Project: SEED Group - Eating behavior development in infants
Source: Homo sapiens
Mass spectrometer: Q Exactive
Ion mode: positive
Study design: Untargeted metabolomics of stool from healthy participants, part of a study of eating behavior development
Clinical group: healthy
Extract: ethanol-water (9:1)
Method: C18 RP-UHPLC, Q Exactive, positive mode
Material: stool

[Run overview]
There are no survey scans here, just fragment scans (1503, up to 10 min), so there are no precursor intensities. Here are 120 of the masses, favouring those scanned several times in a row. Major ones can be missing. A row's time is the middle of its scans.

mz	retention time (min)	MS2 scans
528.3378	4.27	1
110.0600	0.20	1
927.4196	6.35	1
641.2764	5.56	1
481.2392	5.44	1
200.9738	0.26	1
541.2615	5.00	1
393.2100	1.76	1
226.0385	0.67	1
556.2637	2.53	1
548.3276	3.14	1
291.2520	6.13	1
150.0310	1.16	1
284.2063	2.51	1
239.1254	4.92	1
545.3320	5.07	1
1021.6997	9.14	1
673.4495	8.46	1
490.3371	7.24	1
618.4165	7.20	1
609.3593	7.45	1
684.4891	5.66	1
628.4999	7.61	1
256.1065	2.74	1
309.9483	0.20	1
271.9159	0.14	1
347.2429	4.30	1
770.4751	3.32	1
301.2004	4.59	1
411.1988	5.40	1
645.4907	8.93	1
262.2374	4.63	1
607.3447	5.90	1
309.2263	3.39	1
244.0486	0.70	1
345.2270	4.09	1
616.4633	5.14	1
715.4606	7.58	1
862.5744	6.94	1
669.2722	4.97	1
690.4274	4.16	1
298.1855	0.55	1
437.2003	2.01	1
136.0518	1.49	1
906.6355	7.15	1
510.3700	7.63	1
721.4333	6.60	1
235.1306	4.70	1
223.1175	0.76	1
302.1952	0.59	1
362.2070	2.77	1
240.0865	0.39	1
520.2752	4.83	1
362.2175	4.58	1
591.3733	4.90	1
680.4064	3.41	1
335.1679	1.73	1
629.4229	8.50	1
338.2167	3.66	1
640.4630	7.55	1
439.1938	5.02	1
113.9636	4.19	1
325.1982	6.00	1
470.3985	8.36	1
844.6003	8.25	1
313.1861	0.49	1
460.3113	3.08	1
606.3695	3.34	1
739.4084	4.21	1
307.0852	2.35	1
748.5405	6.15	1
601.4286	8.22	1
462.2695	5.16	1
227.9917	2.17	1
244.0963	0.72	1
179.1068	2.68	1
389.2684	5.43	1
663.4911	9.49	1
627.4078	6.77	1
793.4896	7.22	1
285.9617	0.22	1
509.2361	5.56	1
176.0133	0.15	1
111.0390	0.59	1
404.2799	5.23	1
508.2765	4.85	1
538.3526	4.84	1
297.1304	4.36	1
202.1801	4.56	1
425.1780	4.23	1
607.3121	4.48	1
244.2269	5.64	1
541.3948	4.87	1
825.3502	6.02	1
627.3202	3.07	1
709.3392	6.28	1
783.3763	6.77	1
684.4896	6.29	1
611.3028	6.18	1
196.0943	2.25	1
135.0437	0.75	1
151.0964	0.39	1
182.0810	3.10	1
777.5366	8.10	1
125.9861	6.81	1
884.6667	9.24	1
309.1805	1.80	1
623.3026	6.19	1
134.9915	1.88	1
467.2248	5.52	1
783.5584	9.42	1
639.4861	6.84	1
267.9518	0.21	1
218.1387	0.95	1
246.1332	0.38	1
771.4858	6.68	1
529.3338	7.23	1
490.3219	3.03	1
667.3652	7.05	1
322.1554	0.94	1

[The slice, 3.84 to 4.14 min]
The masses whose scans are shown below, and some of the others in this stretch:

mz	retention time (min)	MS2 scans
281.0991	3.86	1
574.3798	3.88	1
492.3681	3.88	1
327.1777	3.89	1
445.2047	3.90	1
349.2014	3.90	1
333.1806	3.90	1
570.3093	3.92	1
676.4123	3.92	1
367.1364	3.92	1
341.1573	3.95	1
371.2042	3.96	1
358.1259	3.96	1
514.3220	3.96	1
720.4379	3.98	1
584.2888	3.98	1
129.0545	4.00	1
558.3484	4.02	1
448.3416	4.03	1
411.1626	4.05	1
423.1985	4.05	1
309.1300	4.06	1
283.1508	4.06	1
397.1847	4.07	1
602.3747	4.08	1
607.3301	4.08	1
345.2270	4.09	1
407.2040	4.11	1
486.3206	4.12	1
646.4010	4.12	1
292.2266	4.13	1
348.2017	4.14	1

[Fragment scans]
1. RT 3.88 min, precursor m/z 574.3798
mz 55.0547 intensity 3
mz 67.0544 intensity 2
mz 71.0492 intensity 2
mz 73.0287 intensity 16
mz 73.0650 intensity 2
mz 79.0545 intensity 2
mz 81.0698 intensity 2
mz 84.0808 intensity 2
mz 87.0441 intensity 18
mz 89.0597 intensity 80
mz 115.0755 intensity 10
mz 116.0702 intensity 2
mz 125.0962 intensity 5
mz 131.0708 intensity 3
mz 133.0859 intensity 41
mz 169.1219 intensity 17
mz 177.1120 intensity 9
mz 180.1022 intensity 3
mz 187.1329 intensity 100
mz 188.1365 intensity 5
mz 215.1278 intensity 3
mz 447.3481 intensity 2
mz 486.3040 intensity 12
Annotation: Ion C26H56NO12+, likely [M+NH4]+ of C26H52O12; structure open. Estimated probability 0.95. Class: Fatty Acyls.
Chance of each structure for C26H52O12 [M+NH4]+:
  O=C(CCCCCCCO)OCCOCCOCCOCCOCCOCCOCCOCCOCCO (in silico): 0.16
  CCCCCC(O)CC(=O)OCCOCCOCCOCCOCCOCCOCCOCCOCCO (in silico): 0.03
  other: 0.81
Peak formulas, by exact mass:
  187.1329: C10H19O3+
  177.1120: C8H17O4+
  169.1219: C10H17O2+
  125.0962: C8H13O+
  115.0755: C6H11O2+
  89.0597: C4H9O2+
  87.0441: C4H7O2+
  73.0287: C3H5O2+

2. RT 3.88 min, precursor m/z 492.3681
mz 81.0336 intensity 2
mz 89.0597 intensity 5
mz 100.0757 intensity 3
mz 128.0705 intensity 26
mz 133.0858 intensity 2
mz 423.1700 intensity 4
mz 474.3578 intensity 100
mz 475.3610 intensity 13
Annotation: Ion C29H50NO5+, likely [M+H]+ of C29H49NO5; structure open. Estimated probability 0.90.
Peak formulas, by exact mass:
  474.3578: C29H48NO4+ (H2O lost)
  128.0705: C6H10NO2+

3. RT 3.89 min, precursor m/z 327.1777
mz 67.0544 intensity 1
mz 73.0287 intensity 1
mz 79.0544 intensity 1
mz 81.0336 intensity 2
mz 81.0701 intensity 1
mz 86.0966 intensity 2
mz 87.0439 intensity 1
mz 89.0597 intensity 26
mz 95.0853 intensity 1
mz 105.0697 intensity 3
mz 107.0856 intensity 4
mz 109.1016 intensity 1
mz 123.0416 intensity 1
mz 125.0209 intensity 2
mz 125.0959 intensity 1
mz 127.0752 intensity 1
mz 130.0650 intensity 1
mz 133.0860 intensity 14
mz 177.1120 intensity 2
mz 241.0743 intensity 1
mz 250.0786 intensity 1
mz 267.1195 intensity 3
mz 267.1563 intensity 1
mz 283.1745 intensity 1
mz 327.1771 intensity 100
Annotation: Ion C15H28NaO6+, likely [M+Na]+ of C15H28O6; structure open. This scan alone may not settle the call. Estimated probability 0.75.
Peak formulas, by exact mass:
  327.1771: C15H28NaO6+ precursor
  267.1195: C12H20NaO5+ (C3H8O lost)
  177.1120: C8H17O4+ (C7H11NaO2 lost)
  125.0209: C4H6NaO3+
  107.0856: C8H11+
  105.0697: C8H9+
  89.0597: C4H9O2+
  81.0701: C6H9+
  81.0336: C5H5O+
  79.0544: C6H7+

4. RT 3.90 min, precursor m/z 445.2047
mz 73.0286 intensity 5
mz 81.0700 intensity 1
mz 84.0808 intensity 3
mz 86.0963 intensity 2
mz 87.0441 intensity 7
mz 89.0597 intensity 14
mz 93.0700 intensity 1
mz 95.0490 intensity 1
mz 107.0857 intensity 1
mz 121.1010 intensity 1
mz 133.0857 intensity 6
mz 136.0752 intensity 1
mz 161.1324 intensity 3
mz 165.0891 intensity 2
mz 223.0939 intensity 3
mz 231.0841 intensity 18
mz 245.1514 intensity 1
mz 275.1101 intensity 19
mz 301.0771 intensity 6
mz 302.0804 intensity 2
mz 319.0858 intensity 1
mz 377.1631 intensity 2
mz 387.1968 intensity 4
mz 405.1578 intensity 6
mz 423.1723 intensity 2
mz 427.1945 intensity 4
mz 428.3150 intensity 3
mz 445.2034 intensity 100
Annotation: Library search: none. No formula scored well. Neutral losses: H2O to 427.1945. Low-mass fragments fit 161.1324 C12H17+, 121.1010 C9H13+, 107.0857 C8H11+, 93.0700 C7H9+, 89.0597 C4H9O2+, 87.0441 C4H7O2+, 86.0963 C5H12N+, 84.0808 C5H10N+, 81.0700 C6H9+, 73.0286 C3H5O2+.

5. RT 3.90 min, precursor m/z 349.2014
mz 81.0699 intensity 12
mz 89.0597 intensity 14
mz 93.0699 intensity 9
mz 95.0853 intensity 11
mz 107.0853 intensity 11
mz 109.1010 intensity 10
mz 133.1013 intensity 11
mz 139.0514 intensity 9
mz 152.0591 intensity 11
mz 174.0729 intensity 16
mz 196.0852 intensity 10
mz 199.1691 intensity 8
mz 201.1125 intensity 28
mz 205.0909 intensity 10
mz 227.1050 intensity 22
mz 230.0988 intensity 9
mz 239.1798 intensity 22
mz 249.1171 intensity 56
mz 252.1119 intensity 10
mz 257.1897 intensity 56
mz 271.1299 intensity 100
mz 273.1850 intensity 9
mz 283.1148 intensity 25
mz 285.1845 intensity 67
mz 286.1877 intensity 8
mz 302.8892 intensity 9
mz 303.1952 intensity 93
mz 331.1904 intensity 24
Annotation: Ion C20H29O5+, likely [M+H]+ of C20H28O5; structure open. Estimated probability 0.79.
Chance of each structure for C20H28O5 [M+H]+:
  C=C1CC23CC1CCC2C1(CO)CCCC(C)(C(=O)O)C1C3C(=O)O: 0.04
  Gibberellin A53, C=C1CC23CC1(O)CCC2C1(C)CCCC(C)(C(=O)O)C1C3C(=O)O: 0.04
  Gibberellin A14, C=C1CC23CC1CCC2C1(C)CCC(O)C(C)(C(=O)O)C1C3C(=O)O: 0.03
  other: 0.89
Peak formulas, by exact mass:
  331.1904: C20H27O4+ (H2O lost)
  303.1952: C19H27O3+ (CH2O2 lost)
  285.1845: C19H25O2+ (CH2O2 + H2O lost)
  273.1850: C18H25O2+ (C2H4O3 lost)
  257.1897: C18H25O+ (C2H4O4 lost)
  239.1798: C18H23+ (C2H6O5 lost)
  201.1125: C10H17O4+ (C10H12O lost)
  199.1691: C12H23O2+ (C8H6O3 lost)
  109.1010: C8H13+
  107.0853: C8H11+
  95.0853: C7H11+
  93.0699: C7H9+
  81.0699: C6H9+

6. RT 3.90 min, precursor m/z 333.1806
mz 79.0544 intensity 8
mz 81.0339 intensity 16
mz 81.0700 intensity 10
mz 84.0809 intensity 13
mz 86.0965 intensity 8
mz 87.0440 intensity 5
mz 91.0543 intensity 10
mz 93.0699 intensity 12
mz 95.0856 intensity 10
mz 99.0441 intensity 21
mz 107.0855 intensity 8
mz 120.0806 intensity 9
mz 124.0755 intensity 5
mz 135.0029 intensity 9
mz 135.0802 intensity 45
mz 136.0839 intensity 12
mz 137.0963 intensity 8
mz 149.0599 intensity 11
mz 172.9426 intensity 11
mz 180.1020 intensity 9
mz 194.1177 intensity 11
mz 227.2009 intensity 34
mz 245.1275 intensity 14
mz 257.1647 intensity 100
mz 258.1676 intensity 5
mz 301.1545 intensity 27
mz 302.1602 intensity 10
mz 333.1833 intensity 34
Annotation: Ion C18H25N2O4+, likely [M+H]+ of C18H24N2O4; structure open. This scan alone may not settle the call. Estimated probability 0.91.
Peak formulas, by exact mass:
  333.1833: C18H25N2O4+ precursor
  301.1545: C17H21N2O3+ (CH4O lost)
  257.1647: C16H21N2O+ (C2H4O3 lost)
  245.1275: C14H17N2O2+ (C4H8O2 lost)
  194.1177: C11H16NO2+ (C7H9NO2 lost)
  180.1020: C10H14NO2+ (C8H11NO2 lost)
  149.0599: C9H9O2+ (C9H16N2O2 lost)
  137.0963: C9H13O+ (C9H12N2O3 lost)
  135.0802: C9H11O+ (C9H14N2O3 lost)
  124.0755: C7H10NO+
  120.0806: C8H10N+
  107.0855: C8H11+
  99.0441: C5H7O2+
  95.0856: C7H11+
  93.0699: C7H9+
  91.0543: C7H7+
  87.0440: C4H7O2+
  86.0965: C5H12N+
  84.0809: C5H10N+
  81.0700: C6H9+
  81.0339: C5H5O+
  79.0544: C6H7+

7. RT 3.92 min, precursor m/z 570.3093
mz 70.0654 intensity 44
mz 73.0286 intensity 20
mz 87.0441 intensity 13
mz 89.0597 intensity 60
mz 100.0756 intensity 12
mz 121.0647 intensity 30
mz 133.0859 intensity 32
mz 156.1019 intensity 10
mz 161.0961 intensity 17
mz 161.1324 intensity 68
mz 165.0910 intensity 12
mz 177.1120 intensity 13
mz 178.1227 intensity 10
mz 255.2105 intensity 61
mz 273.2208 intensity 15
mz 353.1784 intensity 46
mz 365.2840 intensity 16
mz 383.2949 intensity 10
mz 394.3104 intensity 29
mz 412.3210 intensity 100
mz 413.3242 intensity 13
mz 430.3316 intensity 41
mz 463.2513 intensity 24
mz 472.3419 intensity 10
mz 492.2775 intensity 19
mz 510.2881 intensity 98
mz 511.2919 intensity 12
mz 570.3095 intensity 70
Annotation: Ion C29H48NO8S+, likely [M+H]+ of C29H47NO8S; structure open. Estimated probability 0.92. Class: Steroids and steroid derivatives.
Peak formulas, by exact mass:
  570.3095: C29H48NO8S+ precursor
  510.2881: C27H44NO6S+ (C2H4O2 lost)
  492.2775: C27H42NO5S+ (C2H6O3 lost)
  472.3419: C29H46NO4+ (H2O4S lost)
  463.2513: C26H39O5S+ (C3H9NO3 lost)
  430.3316: C27H44NO3+ (C2H4O5S lost)
  412.3210: C27H42NO2+ (C2H6O6S lost)
  394.3104: C27H40NO+
  383.2949: C26H39O2+ (C3H9NO6S lost)
  365.2840: C26H37O+
  353.1784: C19H29O4S+
  273.2208: C19H29O+
  255.2105: C19H27+
  178.1227: C11H16NO+
  165.0910: C10H13O2+
  161.1324: C12H17+
  161.0961: C11H13O+
  156.1019: C8H14NO2+
  121.0647: C8H9O+
  100.0756: C5H10NO+
  87.0441: C4H7O2+
  73.0286: C3H5O2+
  70.0654: C4H8N+

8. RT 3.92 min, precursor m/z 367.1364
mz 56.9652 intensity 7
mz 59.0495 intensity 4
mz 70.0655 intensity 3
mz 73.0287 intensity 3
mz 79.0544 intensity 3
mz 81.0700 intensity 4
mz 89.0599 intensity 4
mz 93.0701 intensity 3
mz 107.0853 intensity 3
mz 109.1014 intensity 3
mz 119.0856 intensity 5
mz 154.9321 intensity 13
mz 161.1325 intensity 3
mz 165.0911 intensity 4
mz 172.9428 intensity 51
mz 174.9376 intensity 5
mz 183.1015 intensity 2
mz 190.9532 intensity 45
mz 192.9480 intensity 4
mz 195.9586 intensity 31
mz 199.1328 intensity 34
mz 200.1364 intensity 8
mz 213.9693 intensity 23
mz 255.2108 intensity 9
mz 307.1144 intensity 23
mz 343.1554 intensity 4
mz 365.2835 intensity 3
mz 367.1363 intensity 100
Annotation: Best ion formula, uncertain: C16H24NaO8+. This scan alone may not settle the call.

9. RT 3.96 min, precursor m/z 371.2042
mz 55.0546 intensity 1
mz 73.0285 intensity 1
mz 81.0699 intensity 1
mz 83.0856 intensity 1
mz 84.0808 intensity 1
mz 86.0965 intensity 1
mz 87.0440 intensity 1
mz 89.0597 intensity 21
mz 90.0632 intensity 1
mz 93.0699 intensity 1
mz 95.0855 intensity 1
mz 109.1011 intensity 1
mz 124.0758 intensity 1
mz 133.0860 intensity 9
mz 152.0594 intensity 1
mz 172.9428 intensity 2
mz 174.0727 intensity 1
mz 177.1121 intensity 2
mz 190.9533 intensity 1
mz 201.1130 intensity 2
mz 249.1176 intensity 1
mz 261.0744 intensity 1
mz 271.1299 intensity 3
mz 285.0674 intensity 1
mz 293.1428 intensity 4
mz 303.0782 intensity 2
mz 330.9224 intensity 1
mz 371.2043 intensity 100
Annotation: Best ion formula, uncertain: C22H28NO4+. The selected precursor is its M+1 isotope peak. Estimated probability 0.55.

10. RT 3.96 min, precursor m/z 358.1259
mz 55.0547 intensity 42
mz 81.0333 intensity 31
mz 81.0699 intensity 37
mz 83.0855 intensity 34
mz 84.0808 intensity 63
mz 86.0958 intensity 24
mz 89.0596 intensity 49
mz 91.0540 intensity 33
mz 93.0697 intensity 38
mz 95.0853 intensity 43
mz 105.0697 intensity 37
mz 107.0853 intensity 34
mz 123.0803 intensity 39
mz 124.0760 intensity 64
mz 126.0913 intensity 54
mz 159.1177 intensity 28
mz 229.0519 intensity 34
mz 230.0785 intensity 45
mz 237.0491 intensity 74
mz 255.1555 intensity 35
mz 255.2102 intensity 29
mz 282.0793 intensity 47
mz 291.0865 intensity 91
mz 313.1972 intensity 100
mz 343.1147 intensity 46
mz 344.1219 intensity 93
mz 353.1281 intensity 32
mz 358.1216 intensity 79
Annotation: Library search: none. No formula scored well. Low-mass fragments fit 126.0913 C7H12NO+, 124.0760 C7H10NO+, 107.0853 C8H11+, 105.0697 C8H9+, 95.0853 C7H11+, 93.0697 C7H9+, 91.0540 C7H7+, 89.0596 C4H9O2+, 86.0958 C5H12N+, 84.0808 C5H10N+, 83.0855 C6H11+, 81.0699 C6H9+, 55.0547 C4H7+.

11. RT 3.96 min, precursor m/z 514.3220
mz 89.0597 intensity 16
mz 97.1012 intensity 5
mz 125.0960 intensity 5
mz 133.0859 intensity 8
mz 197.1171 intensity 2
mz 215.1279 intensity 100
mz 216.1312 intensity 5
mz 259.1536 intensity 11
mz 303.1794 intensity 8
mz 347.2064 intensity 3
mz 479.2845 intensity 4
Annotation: Ion C23H48NO11+, likely [M+NH4]+ of C23H44O11; structure open. Estimated probability 0.87.
Chance of each structure for C23H44O11 [M+NH4]+:
  O=C(O)CCCCCCCC(=O)OCCOCCOCCOCCOCCOCCOCCO (in silico): 0.15
  O=C(CCCCCCCC(=O)OCCOCCOCCOCCO)OCCOCCOCCO (in silico): 0.07
  other: 0.78
Peak formulas, by exact mass:
  259.1536: C13H23O5+
  215.1279: C11H19O4+
  125.0960: C8H13O+
  97.1012: C7H13+
  89.0597: C4H9O2+

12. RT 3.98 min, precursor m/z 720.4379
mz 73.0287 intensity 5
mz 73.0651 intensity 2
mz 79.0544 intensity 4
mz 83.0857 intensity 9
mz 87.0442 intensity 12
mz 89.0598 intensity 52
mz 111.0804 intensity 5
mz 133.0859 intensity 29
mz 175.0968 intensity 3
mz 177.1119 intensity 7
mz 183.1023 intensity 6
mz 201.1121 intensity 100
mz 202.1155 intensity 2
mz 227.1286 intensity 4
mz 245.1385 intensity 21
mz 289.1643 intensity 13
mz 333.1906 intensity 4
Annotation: Ion C32H66NO16+, likely [M+NH4]+ of C32H62O16; structure open. Estimated probability 0.90.
Chance of each structure for C32H62O16 [M+NH4]+:
  O=C(CCCCCCC(=O)OCCOCCOCCOCCOCCOCCO)OCCOCCOCCOCCOCCOCCO (in silico): 0.08
  O=C(O)CCCCCCC(=O)OCCOCCOCCOCCOCCOCCOCCOCCOCCOCCOCCOCCO (in silico): 0.08
  other: 0.84
Peak formulas, by exact mass:
  289.1643: C14H25O6+
  245.1385: C12H21O5+
  201.1121: C10H17O4+
  183.1023: C10H15O3+
  177.1119: C8H17O4+
  111.0804: C7H11O+
  89.0598: C4H9O2+
  87.0442: C4H7O2+
  83.0857: C6H11+
  73.0287: C3H5O2+

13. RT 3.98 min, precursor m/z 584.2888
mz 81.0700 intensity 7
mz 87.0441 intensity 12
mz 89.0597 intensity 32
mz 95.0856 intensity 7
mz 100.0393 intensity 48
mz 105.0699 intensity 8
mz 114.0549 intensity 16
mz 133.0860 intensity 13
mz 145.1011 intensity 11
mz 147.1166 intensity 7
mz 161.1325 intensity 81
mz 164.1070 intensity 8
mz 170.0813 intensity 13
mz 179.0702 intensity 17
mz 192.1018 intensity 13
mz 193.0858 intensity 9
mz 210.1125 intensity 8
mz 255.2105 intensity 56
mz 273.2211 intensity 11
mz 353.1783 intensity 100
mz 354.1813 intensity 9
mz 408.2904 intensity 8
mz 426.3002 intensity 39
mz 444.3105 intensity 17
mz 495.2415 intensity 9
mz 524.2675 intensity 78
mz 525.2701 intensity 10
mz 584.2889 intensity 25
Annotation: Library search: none. Formula candidates: C29H46NO9S+, score 0.27. Neutral losses: C2H4O2 to 524.2675. Low-mass fragments fit 170.0813 C8H12NO3+, 164.1070 C10H14NO+, 161.1325 C12H17+, 147.1166 C11H15+, 145.1011 C11H13+, 114.0549 C5H8NO2+, 105.0699 C8H9+, 100.0393 C4H6NO2+, 95.0856 C7H11+, 89.0597 C4H9O2+, 87.0441 C4H7O2+, 81.0700 C6H9+.

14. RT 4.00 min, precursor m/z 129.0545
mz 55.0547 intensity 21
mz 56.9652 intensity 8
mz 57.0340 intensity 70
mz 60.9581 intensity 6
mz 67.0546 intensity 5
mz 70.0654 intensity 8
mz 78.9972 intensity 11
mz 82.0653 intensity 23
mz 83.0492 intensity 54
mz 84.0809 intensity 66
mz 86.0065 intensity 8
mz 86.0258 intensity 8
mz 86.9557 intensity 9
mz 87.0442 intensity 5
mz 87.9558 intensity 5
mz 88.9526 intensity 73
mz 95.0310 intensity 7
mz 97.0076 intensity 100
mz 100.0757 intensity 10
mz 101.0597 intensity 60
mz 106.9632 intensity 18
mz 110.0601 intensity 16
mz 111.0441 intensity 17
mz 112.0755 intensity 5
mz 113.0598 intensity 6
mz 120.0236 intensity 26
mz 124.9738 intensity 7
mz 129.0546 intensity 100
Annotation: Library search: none. No formula scored well. Neutral losses: H2O to 111.0441, CO to 101.0597, CH2O2 to 83.0492, C2H2O3 to 55.0547. Low-mass fragments fit 113.0598 C6H9O2+, 111.0441 C6H7O2+, 101.0597 C5H9O2+, 87.0442 C4H7O2+, 83.0492 C5H7O+, 67.0546 C5H7+, 57.0340 C3H5O+, 55.0547 C4H7+.

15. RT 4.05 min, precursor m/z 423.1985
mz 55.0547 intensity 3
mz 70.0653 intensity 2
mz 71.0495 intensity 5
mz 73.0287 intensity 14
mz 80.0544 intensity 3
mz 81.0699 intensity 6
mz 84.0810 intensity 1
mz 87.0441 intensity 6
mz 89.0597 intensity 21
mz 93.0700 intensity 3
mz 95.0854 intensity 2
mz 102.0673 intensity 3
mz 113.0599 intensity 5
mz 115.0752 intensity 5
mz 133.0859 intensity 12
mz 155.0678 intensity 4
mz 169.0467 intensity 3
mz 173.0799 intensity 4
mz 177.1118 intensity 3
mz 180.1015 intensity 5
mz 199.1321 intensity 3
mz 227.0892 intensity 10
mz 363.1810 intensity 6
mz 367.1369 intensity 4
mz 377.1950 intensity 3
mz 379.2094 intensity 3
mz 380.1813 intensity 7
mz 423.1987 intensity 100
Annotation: Ion C20H32NaO8+, likely [M+Na]+ of C20H32O8; structure open. Estimated probability 0.80.
Peak formulas, by exact mass:
  423.1987: C20H32NaO8+ precursor
  379.2094: C19H32NaO6+ (CO2 lost)
  377.1950: C19H30NaO6+ (CH2O2 lost)
  367.1369: C16H24NaO8+ (C4H8 lost)
  363.1810: C20H27O6+
  227.0892: C9H16NaO5+ (C11H16O3 lost)
  199.1321: C11H19O3+
  177.1118: C8H17O4+
  173.0799: C8H13O4+
  169.0467: C6H10NaO4+
  155.0678: C6H12NaO3+
  115.0752: C6H11O2+
  113.0599: C6H9O2+
  95.0854: C7H11+
  93.0700: C7H9+
  89.0597: C4H9O2+
  87.0441: C4H7O2+
  81.0699: C6H9+
  73.0287: C3H5O2+
  71.0495: C4H7O+
  55.0547: C4H7+

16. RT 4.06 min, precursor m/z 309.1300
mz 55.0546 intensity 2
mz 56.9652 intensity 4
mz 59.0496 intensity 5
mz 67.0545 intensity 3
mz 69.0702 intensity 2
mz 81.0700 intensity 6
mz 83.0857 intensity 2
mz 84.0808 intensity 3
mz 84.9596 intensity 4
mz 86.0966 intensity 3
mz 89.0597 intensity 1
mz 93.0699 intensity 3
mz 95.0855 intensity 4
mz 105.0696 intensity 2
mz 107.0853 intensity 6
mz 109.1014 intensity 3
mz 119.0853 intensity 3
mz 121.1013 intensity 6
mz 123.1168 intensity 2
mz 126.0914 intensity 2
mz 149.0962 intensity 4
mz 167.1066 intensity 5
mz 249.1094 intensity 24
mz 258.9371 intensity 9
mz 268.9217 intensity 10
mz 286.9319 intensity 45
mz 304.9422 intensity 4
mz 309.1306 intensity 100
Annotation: Ion C14H22NaO6+, likely [M+Na]+ of C14H22O6; structure open.

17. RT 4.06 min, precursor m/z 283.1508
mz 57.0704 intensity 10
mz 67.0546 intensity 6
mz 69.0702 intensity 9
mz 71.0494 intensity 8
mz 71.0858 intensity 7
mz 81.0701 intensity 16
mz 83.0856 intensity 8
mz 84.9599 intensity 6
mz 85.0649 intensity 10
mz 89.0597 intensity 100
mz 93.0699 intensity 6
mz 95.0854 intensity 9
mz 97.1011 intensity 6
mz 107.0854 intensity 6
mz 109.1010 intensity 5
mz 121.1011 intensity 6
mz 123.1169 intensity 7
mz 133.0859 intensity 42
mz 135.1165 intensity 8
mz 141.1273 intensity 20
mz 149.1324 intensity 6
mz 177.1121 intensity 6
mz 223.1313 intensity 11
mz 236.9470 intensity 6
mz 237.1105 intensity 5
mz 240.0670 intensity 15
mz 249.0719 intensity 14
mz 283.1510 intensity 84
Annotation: Best ion formula, uncertain: C13H24NaO5+. Estimated probability 0.83.
Peak formulas, by exact mass:
  283.1510: C13H24NaO5+ precursor
  237.1105: C11H18NaO4+ (C2H6O lost)
  223.1313: C11H20NaO3+ (C2H4O2 lost)
  177.1121: C8H17O4+ (C5H7NaO lost)
  149.1324: C11H17+
  141.1273: C9H17O+ (C4H7NaO4 lost)
  135.1165: C10H15+
  123.1169: C9H15+ (C4H9NaO5 lost)
  121.1011: C9H13+
  109.1010: C8H13+ (C5H11NaO5 lost)
  107.0854: C8H11+
  97.1011: C7H13+ (C6H11NaO5 lost)
  95.0854: C7H11+ (C6H13NaO5 lost)
  93.0699: C7H9+
  89.0597: C4H9O2+ (C9H15NaO3 lost)
  85.0649: C5H9O+ (C8H15NaO4 lost)
  83.0856: C6H11+
  81.0701: C6H9+
  71.0858: C5H11+
  71.0494: C4H7O+
  69.0702: C5H9+
  67.0546: C5H7+
  57.0704: C4H9+

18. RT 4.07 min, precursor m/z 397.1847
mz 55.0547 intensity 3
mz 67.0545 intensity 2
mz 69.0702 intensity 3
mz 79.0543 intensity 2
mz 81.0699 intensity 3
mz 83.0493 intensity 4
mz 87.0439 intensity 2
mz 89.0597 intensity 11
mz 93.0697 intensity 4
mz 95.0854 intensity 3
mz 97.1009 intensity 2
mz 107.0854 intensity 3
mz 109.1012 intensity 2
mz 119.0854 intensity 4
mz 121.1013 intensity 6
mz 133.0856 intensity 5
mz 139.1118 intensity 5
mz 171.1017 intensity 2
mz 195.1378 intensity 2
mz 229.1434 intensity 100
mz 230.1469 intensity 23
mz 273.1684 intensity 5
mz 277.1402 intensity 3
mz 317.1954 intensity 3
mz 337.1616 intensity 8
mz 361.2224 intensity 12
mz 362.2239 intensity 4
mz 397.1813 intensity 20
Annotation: Ion C18H30NaO8+, likely [M+Na]+ of C18H30O8; structure open. This scan alone may not settle the call. Estimated probability 0.81.
Peak formulas, by exact mass:
  397.1813: C18H30NaO8+ precursor
  337.1616: C16H26NaO6+ (C2H4O2 lost)
  229.1434: C12H21O4+ (C6H9NaO4 lost)
  139.1118: C9H15O+
  121.1013: C9H13+
  89.0597: C4H9O2+

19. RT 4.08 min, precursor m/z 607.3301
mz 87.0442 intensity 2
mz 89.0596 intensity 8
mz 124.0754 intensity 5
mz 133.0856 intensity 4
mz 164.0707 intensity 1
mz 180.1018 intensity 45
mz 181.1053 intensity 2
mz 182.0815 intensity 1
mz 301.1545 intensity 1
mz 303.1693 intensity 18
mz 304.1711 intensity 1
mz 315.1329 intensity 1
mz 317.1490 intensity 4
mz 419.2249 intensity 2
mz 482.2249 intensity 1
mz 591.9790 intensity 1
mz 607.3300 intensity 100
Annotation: Best ion formula, uncertain: C29H51O13+. This scan alone may not settle the call.

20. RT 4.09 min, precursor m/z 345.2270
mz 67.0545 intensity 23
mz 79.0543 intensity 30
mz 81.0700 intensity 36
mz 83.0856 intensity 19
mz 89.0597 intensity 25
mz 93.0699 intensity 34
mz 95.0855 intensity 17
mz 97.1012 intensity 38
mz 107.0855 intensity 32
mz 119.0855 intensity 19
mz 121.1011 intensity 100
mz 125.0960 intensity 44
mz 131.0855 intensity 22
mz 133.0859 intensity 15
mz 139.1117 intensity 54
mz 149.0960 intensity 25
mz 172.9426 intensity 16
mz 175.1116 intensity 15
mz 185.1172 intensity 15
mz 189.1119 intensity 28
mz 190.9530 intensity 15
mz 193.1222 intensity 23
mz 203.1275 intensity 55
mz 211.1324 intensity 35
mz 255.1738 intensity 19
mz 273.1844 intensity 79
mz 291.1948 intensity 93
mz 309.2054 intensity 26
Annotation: Ion C18H33O6+, likely [M+H]+ of C18H32O6; structure open. Estimated probability 0.98.
Chance of each structure for C18H32O6 [M+H]+:
  delta14-9-PhytoF, CCC(O)C=CC(O)C1CC(O)C(CCCCCCCC(=O)O)O1: 0.13
  FA 18:2+4O, CCC(O)C1CC(O)C(C=CC(O)CCCCCCCC(=O)O)O1: 0.08
  delta10-13-PhytoF, CCC1OC(C(O)C=CC(O)CCCCCCCC(=O)O)CC1O: 0.06
  delta14-10-PhytoF, CCC(O)C=CC1OC(C(O)CCCCCCCC(=O)O)CC1O: 0.04
  other: 0.69
Peak formulas, by exact mass:
  309.2054: C18H29O4+ (2 H2O lost)
  291.1948: C18H27O3+ (3 H2O lost)
  273.1844: C18H25O2+
  255.1738: C18H23O+
  211.1324: C12H19O3+ (C6H14O3 lost)
  203.1275: C10H19O4+ (C8H14O2 lost)
  189.1119: C9H17O4+ (C9H16O2 lost)
  185.1172: C10H17O3+ (C8H16O3 lost)
  175.1116: C12H15O+
  149.0960: C10H13O+
  139.1117: C9H15O+
  131.0855: C10H11+
  125.0960: C8H13O+
  121.1011: C9H13+
  119.0855: C9H11+
  107.0855: C8H11+
  97.1012: C7H13+
  95.0855: C7H11+
  93.0699: C7H9+
  89.0597: C4H9O2+
  83.0856: C6H11+
  81.0700: C6H9+
  79.0543: C6H7+
  67.0545: C5H7+

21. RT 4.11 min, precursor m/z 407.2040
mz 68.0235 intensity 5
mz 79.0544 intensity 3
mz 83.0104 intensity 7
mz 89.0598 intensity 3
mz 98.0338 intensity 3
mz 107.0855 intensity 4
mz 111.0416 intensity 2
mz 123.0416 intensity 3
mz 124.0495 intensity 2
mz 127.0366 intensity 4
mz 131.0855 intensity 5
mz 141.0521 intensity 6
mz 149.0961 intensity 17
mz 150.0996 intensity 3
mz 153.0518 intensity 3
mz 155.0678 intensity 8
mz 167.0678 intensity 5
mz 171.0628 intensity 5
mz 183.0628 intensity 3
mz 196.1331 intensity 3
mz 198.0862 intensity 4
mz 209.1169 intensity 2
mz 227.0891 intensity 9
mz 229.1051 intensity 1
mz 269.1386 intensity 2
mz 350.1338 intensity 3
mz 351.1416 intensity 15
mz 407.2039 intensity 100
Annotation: Ion C20H32NaO7+, likely [M+Na]+ of C20H32O7; structure open. Estimated probability 0.75.
Peak formulas, by exact mass:
  407.2039: C20H32NaO7+ precursor
  351.1416: C16H24NaO7+ (C4H8 lost)
  350.1338: C16H23NaO7+•
  269.1386: C14H21O5+ (C6H11NaO2 lost)
  229.1051: C9H18NaO5+ (C11H14O2 lost)
  227.0891: C9H16NaO5+ (C11H16O2 lost)
  209.1169: C12H17O3+ (C8H15NaO4 lost)
  183.0628: C7H12NaO4+
  171.0628: C6H12NaO4+
  167.0678: C7H12NaO3+
  155.0678: C6H12NaO3+
  153.0518: C6H10NaO3+
  149.0961: C10H13O+
  141.0521: C5H10NaO3+
  131.0855: C10H11+
  127.0366: C4H8NaO3+
  123.0416: C5H8NaO2+
  111.0416: C4H8NaO2+
  107.0855: C8H11+
  89.0598: C4H9O2+
  83.0104: C2H4NaO2+
  79.0544: C6H7+

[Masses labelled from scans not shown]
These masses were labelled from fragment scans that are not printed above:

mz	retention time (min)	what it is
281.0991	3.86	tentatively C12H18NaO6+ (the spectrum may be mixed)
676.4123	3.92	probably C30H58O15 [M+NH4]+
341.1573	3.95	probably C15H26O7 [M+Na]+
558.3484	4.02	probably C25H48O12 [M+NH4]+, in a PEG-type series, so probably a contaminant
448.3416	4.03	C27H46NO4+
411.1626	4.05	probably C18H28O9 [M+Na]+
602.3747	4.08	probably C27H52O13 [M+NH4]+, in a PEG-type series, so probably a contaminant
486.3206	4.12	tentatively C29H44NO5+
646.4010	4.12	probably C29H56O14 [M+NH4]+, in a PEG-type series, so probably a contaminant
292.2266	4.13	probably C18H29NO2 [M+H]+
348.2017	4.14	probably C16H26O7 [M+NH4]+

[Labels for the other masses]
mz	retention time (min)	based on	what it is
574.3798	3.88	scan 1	probably C26H52O12 [M+NH4]+
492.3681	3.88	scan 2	probably C29H49NO5 [M+H]+
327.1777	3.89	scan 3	probably C15H28O6 [M+Na]+
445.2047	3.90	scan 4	unknown
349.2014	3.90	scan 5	probably C20H28O5 [M+H]+
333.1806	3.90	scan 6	probably C18H24N2O4 [M+H]+
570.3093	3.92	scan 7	probably C29H47NO8S [M+H]+
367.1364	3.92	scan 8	tentatively C16H24NaO8+
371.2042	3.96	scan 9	perhaps an isotope peak of C22H28NO4+
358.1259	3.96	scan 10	unknown
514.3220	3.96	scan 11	probably C23H44O11 [M+NH4]+, in a PEG-type series, so probably a contaminant
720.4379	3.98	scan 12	probably C32H62O16 [M+NH4]+
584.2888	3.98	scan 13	unknown
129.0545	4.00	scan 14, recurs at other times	unknown (perhaps background, or a peak's tail)
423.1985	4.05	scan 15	probably C20H32O8 [M+Na]+
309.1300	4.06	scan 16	probably C14H22O6 [M+Na]+
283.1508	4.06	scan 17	tentatively C13H24NaO5+
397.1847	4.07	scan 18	probably C18H30O8 [M+Na]+
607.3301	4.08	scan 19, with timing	tentatively C29H51O13+, though it may just be [M+Na]+ of the molecule that gives 602.3747 (C27H52O13)
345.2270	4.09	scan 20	probably C18H32O6 [M+H]+
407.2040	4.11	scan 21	probably C20H32O7 [M+Na]+